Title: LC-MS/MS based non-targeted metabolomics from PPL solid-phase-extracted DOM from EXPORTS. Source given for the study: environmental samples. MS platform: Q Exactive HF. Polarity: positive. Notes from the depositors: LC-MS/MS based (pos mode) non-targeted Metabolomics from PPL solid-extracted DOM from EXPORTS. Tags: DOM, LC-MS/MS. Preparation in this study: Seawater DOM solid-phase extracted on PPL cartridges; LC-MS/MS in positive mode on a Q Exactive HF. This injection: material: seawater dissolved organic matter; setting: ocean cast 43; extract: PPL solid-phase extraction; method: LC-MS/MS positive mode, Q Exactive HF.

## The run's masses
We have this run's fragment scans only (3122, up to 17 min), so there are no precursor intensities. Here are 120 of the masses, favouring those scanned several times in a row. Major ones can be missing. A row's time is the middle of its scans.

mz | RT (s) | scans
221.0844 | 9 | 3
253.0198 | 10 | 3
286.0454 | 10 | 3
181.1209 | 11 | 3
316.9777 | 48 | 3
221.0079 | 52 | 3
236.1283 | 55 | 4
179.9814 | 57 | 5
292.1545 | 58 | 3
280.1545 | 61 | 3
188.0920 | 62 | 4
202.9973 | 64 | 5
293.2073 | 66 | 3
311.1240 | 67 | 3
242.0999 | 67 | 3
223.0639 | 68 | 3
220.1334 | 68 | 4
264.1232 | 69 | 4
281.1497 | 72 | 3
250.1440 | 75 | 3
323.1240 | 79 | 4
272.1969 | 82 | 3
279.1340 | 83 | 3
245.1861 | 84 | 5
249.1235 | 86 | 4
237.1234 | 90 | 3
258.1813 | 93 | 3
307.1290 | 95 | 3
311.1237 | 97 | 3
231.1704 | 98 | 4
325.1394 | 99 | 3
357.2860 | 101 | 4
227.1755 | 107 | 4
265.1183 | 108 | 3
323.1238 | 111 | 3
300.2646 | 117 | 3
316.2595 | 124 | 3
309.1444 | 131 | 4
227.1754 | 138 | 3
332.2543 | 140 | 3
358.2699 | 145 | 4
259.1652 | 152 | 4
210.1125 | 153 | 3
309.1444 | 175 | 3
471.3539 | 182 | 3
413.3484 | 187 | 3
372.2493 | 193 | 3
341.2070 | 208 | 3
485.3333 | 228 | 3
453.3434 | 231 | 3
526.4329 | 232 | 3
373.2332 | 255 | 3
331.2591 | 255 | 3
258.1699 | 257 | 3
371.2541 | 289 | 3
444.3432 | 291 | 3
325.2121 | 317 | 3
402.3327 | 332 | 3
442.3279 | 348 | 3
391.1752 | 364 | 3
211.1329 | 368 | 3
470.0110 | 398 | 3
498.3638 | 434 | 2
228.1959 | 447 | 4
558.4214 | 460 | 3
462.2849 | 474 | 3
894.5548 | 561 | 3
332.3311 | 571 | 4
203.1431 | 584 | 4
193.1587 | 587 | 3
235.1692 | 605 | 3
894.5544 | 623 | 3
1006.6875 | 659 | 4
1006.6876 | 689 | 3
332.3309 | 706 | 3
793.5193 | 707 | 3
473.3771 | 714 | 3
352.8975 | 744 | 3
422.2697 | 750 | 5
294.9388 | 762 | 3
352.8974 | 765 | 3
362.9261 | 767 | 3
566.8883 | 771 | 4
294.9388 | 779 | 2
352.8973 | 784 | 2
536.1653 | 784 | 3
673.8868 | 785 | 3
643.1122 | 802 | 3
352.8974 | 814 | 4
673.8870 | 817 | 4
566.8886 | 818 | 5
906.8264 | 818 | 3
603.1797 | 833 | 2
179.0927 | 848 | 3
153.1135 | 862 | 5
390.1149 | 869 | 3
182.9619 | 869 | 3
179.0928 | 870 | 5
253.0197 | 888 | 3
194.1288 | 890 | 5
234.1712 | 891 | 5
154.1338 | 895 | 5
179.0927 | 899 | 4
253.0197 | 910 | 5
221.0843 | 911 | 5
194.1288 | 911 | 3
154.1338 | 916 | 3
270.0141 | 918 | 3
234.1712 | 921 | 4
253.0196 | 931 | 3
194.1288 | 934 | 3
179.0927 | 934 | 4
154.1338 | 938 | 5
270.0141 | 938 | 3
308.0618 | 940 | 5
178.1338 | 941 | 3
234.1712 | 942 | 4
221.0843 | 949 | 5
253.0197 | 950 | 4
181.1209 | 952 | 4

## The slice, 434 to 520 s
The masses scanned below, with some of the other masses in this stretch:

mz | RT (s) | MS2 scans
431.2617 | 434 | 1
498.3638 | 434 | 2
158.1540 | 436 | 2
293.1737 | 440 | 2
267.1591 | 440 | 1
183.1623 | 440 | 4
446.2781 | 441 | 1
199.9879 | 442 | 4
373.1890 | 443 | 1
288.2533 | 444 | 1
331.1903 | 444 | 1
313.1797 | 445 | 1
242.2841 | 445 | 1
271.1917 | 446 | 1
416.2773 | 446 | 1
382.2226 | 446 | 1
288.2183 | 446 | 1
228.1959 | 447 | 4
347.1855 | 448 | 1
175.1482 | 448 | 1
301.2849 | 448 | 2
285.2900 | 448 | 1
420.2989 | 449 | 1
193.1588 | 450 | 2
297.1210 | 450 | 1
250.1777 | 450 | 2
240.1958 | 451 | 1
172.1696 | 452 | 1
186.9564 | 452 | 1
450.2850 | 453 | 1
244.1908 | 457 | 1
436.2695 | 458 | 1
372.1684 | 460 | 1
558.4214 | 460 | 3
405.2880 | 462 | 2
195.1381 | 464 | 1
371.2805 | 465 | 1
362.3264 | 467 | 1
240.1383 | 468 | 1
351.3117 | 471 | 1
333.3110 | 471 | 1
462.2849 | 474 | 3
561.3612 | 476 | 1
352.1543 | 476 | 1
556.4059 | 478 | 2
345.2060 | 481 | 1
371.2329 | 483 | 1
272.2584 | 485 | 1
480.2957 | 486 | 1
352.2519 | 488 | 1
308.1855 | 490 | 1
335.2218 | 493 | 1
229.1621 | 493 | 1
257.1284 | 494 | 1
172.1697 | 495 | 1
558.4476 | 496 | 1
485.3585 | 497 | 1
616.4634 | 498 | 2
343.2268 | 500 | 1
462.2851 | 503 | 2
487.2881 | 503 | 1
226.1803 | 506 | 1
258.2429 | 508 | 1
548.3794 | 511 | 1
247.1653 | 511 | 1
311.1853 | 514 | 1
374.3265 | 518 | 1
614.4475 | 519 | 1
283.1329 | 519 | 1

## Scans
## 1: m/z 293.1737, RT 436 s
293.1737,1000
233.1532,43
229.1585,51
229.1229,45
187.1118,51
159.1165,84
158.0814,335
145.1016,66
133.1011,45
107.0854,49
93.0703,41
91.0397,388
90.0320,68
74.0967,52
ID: Precursor loses C2H4O2 to 233.1532, CH2O2 + H2O to 229.1585. Low-mass fragments fit 145.1016 C11H13+, 107.0854 C8H11+, 93.0703 C7H9+, 91.0397 C3H7O3+, 74.0967 C4H12N+.

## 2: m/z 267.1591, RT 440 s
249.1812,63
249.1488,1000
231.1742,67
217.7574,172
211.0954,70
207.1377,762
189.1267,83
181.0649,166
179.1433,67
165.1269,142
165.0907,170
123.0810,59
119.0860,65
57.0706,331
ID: C15H23O4+; most likely C15H22O4 as [M+H]+. No structure assigned. (p = 0.73).
Peak formulas, by exact mass: 249.1488 C15H21O3+ loss of H2O | 207.1377 C13H19O2+ loss of C2H4O2 | 179.1433 C12H19O+ loss of C3H4O3 | 165.0907 C10H13O2+ | 123.0810 C8H11O+ | 119.0860 C9H11+ | 57.0706 C4H9+

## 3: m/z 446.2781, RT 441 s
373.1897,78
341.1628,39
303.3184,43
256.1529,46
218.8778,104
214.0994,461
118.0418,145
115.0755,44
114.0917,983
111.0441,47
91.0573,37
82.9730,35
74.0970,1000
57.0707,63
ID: Low-mass fragments fit 114.0917 C6H12NO+, 74.0970 C4H12N+.

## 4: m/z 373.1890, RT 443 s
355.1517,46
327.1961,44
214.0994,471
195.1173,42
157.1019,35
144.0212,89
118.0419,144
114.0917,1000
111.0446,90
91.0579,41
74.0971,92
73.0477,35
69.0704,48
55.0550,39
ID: Low-mass fragments fit 114.0917 C6H12NO+, 111.0446 C6H7O2+, 74.0971 C4H12N+.

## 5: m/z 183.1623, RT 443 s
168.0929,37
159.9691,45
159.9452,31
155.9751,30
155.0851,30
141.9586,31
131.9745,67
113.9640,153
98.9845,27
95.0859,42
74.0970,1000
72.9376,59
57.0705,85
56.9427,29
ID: Low-mass fragments fit 74.0970 C4H12N+.

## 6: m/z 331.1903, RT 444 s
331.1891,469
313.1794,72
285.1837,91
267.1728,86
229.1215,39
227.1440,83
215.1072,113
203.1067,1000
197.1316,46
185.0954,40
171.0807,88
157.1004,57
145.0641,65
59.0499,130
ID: Tentatively 15-Hydroxy-7-oxodehydroabietic acid, CC(C)(O)c1ccc2c(c1)C(=O)CC1C(C)(C(=O)O)CCCC21C (C20H26O4, [M+H]+). (p = 0.52).
Peak formulas, by exact mass: 331.1891 C20H27O4+ (precursor) | 227.1440 C16H19O+ | 215.1072 C14H15O2+ | 203.1067 C13H15O2+ | 171.0807 C12H11O+ | 59.0499 C3H7O+
Chance of each structure for C20H26O4 [M+H]+: 15-Hydroxy-7-oxodehydroabietic acid, CC(C)(O)c1ccc2c(c1)C(=O)CC1C(C)(C(=O)O)CCCC21C: 0.52 | not listed: 0.48

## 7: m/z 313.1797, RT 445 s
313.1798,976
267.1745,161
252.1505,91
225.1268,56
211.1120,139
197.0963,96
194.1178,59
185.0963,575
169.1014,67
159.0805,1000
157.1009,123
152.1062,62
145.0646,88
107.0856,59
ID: Comes out with scan 6, and the two masses fit one molecule, C20H26O4, as [M+H]+ there and [M+H-H2O]+ here. So this ion is probably C20H25O3+.
Peak formulas, by exact mass: 313.1798 C20H25O3+ (precursor) | 267.1745 C19H23O+ loss of CH2O2 | 211.1120 C15H15O+ | 197.0963 C14H13O+ | 185.0963 C13H13O+ | 169.1014 C13H13+ | 159.0805 C11H11O+ | 157.1009 C12H13+ | 145.0646 C10H9O+ | 107.0856 C8H11+
Chance of each structure: C=C(C)c1ccc2c(c1)C(=O)CC1C(C)(C(=O)O)CCCC21C as [M+H]+ (in silico): 0.09 | 15-Hydroxy-7-oxodehydroabietic acid, CC(C)(O)c1ccc2c(c1)C(=O)CC1C(C)(C(=O)O)CCCC21C as [M+H-H2O]+: 0.08 | not listed: 0.83

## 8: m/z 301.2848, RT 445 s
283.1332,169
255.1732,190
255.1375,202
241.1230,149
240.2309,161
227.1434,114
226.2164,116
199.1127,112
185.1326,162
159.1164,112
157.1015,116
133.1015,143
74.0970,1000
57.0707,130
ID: Ion formula probably C17H37N2O2+. A better scan would help confirm this.

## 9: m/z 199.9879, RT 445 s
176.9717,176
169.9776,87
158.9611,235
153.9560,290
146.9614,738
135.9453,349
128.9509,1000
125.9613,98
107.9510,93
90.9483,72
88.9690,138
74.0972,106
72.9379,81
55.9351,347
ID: Reads as inorganic or metal-containing ion. (p = 0.80)

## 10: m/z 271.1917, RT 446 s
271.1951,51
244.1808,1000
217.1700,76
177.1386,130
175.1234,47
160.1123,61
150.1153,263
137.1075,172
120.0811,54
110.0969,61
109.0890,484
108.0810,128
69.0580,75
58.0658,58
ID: Precursor loses HCN to 244.1808. Low-mass fragments fit 160.1123 C11H14N+, 137.1075 C8H13N2+, 120.0811 C8H10N+, 110.0969 C7H12N+, 108.0810 C7H10N+.

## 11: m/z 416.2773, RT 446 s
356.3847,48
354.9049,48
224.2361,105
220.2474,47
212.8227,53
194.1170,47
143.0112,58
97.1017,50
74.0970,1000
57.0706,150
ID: Composition C18H43NO7P+; not identified further. (p = 0.97). Likely class: Organic phosphoric acids and derivatives. A better scan would help confirm this.
Peak formulas, by exact mass: 143.0112 C2H8O5P+ | 97.1017 C7H13+ | 57.0706 C4H9+

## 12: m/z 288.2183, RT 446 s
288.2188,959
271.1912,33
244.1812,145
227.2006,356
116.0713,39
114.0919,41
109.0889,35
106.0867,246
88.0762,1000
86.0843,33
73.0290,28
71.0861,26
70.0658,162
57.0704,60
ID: Ion formula probably C15H30NO4+. (p = 0.57).
Peak formulas, by exact mass: 288.2188 C15H30NO4+ (precursor) | 227.2006 C14H27O2+ loss of CH3NO2 | 114.0919 C6H12NO+ | 106.0867 C4H12NO2+ | 88.0762 C4H10NO+ | 70.0658 C4H8N+ | 57.0704 C4H9+

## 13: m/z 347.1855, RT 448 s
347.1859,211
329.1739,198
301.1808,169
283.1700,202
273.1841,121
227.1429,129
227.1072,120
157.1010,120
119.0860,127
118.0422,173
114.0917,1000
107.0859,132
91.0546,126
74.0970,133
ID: Composition C20H27O5+; not identified further. (p = 0.94).
Peak formulas, by exact mass: 347.1859 C20H27O5+ (precursor) | 301.1808 C19H25O3+ loss of CH2O2 | 283.1700 C19H23O2+ loss of CH2O2 + H2O | 227.1429 C16H19O+ | 227.1072 C15H15O2+ | 157.1010 C12H13+ | 119.0860 C9H11+ | 118.0422 C8H6O+• | 107.0859 C8H11+ | 91.0546 C7H7+

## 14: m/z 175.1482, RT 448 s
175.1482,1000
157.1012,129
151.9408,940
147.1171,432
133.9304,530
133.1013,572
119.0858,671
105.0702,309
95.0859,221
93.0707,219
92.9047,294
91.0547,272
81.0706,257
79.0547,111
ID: Composition C13H19+; not identified further. May be an in-source fragment. (p = 1.00).
Peak formulas, by exact mass: 175.1482 C13H19+ (precursor) | 147.1171 C11H15+ loss of C2H4 | 133.1013 C10H13+ loss of C3H6 | 119.0858 C9H11+ loss of C4H8 | 105.0702 C8H9+ loss of C5H10 | 95.0859 C7H11+ loss of C6H8 | 93.0707 C7H9+ loss of C6H10 | 91.0547 C7H7+ loss of C6H12 | 81.0706 C6H9+ loss of C7H10 | 79.0547 C6H7+ loss of C7H12

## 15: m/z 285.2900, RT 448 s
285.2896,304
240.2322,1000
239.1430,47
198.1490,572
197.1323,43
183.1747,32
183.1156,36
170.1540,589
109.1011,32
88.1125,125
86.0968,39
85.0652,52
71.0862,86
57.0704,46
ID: C17H37N2O+; most likely C17H36N2O as [M+H]+. No structure assigned. (p = 0.79).
Peak formulas, by exact mass: 285.2896 C17H37N2O+ (precursor) | 240.2322 C15H30NO+ loss of C2H7N | 170.1540 C10H20NO+ | 88.1125 C5H14N+ | 85.0652 C5H9O+ | 71.0862 C5H11+ | 57.0704 C4H9+

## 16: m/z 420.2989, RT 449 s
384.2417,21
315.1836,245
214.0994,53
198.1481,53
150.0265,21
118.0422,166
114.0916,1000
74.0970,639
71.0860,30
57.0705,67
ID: Low-mass fragments fit 114.0916 C6H12NO+, 74.0970 C4H12N+, 57.0705 C4H9+.

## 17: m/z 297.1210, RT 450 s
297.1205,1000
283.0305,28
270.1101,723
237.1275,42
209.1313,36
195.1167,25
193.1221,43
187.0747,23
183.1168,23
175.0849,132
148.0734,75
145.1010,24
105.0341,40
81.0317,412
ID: C15H18N2NaO3+; most likely C15H18N2O3 as [M+Na]+. No structure assigned. (p = 0.78).
Peak formulas, by exact mass: 297.1205 C15H18N2NaO3+ (precursor) | 270.1101 C14H17NNaO3+ loss of HCN | 193.1221 C12H17O2+ | 175.0849 C8H12N2NaO+ | 148.0734 C7H11NNaO+ | 105.0341 C7H5O+ | 81.0317 C3H6NaO+

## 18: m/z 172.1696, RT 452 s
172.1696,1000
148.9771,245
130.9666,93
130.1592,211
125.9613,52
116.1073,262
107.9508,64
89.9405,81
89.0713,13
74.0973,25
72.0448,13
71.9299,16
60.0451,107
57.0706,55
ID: Tentatively N,N-Dibutylacetamide, CCCCN(CCCC)C(C)=O (C10H21NO, [M+H]+). (p = 0.67). Likely class: Carboxylic acids and derivatives.
Peak formulas, by exact mass: 172.1696 C10H22NO+ (precursor) | 130.1592 C8H20N+ loss of C2H2O | 116.1073 C6H14NO+ loss of C4H8 | 74.0973 C4H12N+ loss of C6H10O | 72.0448 C3H6NO+ | 60.0451 C2H6NO+ | 57.0706 C4H9+
Chance of each structure for C10H21NO [M+H]+: N,N-Dibutylacetamide, CCCCN(CCCC)C(C)=O: 0.67 | not listed: 0.33

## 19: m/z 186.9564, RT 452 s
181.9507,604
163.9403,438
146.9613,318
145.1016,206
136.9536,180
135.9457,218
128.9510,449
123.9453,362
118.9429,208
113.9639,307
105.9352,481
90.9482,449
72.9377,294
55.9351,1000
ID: Reads as inorganic or metal-containing ion. (p = 0.80)

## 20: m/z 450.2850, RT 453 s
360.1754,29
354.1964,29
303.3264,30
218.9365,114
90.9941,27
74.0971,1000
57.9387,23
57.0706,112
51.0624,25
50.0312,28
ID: Candidate ion formulas, none certain: C25H40NO6+ 0.24. Low-mass fragments fit 74.0971 C4H12N+.

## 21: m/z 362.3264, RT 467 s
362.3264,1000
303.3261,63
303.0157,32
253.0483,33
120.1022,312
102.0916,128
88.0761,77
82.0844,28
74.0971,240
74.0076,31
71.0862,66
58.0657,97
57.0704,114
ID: Composition C20H44NO4+; not identified further. (p = 1.00). Likely class: Organonitrogen compounds.
Peak formulas, by exact mass: 362.3264 C20H44NO4+ (precursor) | 120.1022 C5H14NO2+ | 102.0916 C5H12NO+ | 88.0761 C4H10NO+ | 74.0971 C4H12N+ | 71.0862 C5H11+ | 58.0657 C3H8N+ | 57.0704 C4H9+

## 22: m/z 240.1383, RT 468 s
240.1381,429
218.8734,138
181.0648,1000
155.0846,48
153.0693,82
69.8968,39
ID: Composition C16H18NO+; not identified further. (p = 0.94).
Peak formulas, by exact mass: 240.1381 C16H18NO+ (precursor) | 181.0648 C13H9O+ loss of C3H9N

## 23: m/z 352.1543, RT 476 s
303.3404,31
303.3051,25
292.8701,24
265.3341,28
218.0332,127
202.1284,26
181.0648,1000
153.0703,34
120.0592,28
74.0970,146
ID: Composition C21H22NO4+; not identified further. (p = 0.97).
Peak formulas, by exact mass: 181.0648 C13H9O+ | 74.0970 C4H12N+

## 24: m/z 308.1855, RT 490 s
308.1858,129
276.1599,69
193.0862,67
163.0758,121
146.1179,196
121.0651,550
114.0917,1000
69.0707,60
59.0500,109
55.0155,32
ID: Composition C17H26NO4+; not identified further. (p = 1.00).
Peak formulas, by exact mass: 308.1858 C17H26NO4+ (precursor) | 276.1599 C16H22NO3+ loss of CH4O | 193.0862 C11H13O3+ | 163.0758 C10H11O2+ | 146.1179 C7H16NO2+ | 121.0651 C8H9O+ | 114.0917 C6H12NO+ | 69.0707 C5H9+ | 59.0500 C3H7O+

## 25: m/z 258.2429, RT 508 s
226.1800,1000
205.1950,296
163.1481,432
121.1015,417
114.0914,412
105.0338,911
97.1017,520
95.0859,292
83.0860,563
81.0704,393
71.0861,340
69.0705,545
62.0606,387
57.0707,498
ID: Composition C15H32NO2+; not identified further. A better scan would help confirm this. (p = 0.97).
Peak formulas, by exact mass: 205.1950 C15H25+ loss of 2 H2O + NH3 | 163.1481 C12H19+ | 121.1015 C9H13+ | 114.0914 C6H12NO+ | 97.1017 C7H13+ | 95.0859 C7H11+ | 83.0860 C6H11+ | 81.0704 C6H9+ | 71.0861 C5H11+ | 69.0705 C5H9+ | 62.0606 C2H8NO+ | 57.0707 C4H9+

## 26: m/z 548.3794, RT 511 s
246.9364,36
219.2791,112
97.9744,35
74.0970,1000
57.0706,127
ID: Candidate ion formulas, none certain: C28H54NO9+ 0.36. Low-mass fragments fit 74.0970 C4H12N+.

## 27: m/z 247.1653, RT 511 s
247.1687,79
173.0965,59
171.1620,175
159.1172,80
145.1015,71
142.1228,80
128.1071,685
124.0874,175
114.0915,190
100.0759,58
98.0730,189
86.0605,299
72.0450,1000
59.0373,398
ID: C11H23N2O4+; most likely C11H22N2O4 as [M+H]+. No structure assigned. (p = 0.98).
Peak formulas, by exact mass: 247.1687 C11H23N2O4+ (precursor) | 142.1228 C8H16NO+ | 128.1071 C7H14NO+ | 114.0915 C6H12NO+ | 86.0605 C4H8NO+ | 72.0450 C3H6NO+
Chance of each structure for C11H22N2O4 [M+H]+: NC(=O)CCCCCCCCCCO[N+](=O)[O-] (in silico): 0.10 | not listed: 0.90

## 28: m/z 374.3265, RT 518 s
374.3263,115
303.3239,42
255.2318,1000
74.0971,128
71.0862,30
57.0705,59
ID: Ion formula probably C21H44NO4+. (p = 0.74).
Peak formulas, by exact mass: 374.3263 C21H44NO4+ (precursor) | 255.2318 C16H31O2+ | 74.0971 C4H12N+ | 57.0705 C4H9+
Chance of each structure for C21H44NO4 [M]+: bis(2-hydroxyethyl)-methyl-(2-tetradecanoyloxyethyl)azanium, CCCCCCCCCCCCCC(=O)OCC[N+](C)(CCO)CCO: 0.21 | not listed: 0.79

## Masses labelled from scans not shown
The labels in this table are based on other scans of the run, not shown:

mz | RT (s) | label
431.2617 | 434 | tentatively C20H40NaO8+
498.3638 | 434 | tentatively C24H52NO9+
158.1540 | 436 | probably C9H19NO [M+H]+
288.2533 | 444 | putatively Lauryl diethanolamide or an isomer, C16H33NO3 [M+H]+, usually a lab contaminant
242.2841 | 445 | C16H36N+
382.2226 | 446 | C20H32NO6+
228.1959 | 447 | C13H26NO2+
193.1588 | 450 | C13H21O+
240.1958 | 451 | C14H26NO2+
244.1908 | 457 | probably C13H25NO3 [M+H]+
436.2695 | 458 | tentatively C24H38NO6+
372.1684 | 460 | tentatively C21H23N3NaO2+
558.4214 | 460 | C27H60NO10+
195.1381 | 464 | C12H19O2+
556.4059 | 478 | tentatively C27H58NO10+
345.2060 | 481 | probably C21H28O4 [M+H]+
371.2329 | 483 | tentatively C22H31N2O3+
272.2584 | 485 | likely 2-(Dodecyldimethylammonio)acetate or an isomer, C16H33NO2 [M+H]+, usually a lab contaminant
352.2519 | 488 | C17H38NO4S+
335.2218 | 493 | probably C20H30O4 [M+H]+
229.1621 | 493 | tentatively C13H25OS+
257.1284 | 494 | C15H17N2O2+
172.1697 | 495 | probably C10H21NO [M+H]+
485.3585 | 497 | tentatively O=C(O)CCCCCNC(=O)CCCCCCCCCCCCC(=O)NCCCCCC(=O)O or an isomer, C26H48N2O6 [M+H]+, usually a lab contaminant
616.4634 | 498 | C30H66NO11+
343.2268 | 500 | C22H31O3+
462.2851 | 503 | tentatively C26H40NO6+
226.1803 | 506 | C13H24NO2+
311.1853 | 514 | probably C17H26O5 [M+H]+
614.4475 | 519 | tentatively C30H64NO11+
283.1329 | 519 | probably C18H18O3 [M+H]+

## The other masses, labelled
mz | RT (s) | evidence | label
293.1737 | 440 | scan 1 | unknown
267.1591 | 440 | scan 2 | probably C15H22O4 [M+H]+
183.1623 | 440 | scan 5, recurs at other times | unknown (perhaps background, or a peak's tail)
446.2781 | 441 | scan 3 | unknown
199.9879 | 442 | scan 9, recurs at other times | probably an inorganic or metal-containing ion (perhaps background, or a peak's tail)
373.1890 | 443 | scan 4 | unknown
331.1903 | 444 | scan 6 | tentatively 15-Hydroxy-7-oxodehydroabietic acid, C20H26O4 [M+H]+
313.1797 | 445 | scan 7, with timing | probably [M+H-H2O]+ of the molecule that gives 331.1903 (tentatively 15-Hydroxy-7-oxodehydroabietic acid)
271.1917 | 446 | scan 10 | unknown
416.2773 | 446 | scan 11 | probably C18H43NO7P+
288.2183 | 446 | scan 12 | tentatively C15H30NO4+
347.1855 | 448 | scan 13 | C20H27O5+
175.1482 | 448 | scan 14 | C13H19+
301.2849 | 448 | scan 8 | tentatively C17H37N2O2+
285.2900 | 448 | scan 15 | probably C17H36N2O [M+H]+
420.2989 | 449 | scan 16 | unknown
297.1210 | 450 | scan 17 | probably C15H18N2O3 [M+Na]+
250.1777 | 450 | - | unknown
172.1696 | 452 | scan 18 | tentatively N,N-Dibutylacetamide, C10H21NO [M+H]+, usually a lab contaminant
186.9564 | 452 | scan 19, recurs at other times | probably an inorganic or metal-containing ion (perhaps background, or a peak's tail)
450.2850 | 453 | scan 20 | unknown
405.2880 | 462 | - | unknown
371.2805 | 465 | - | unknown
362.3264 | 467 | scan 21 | C20H44NO4+
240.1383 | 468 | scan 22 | C16H18NO+
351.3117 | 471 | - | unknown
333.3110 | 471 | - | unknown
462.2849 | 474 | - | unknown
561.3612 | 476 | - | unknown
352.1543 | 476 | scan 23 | C21H22NO4+
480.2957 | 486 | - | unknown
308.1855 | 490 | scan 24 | C17H26NO4+
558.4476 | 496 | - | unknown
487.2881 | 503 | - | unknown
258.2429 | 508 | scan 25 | probably C15H32NO2+
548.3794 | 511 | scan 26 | unknown
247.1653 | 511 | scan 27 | probably C11H22N2O4 [M+H]+
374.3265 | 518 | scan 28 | tentatively C21H44NO4+

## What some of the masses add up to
- At 444 s, 2 masses probably come from one molecule, tentatively 15-Hydroxy-7-oxodehydroabietic acid (C20H26O4): 331.1903 [M+H]+ and 313.1797 [M+H-H2O]+.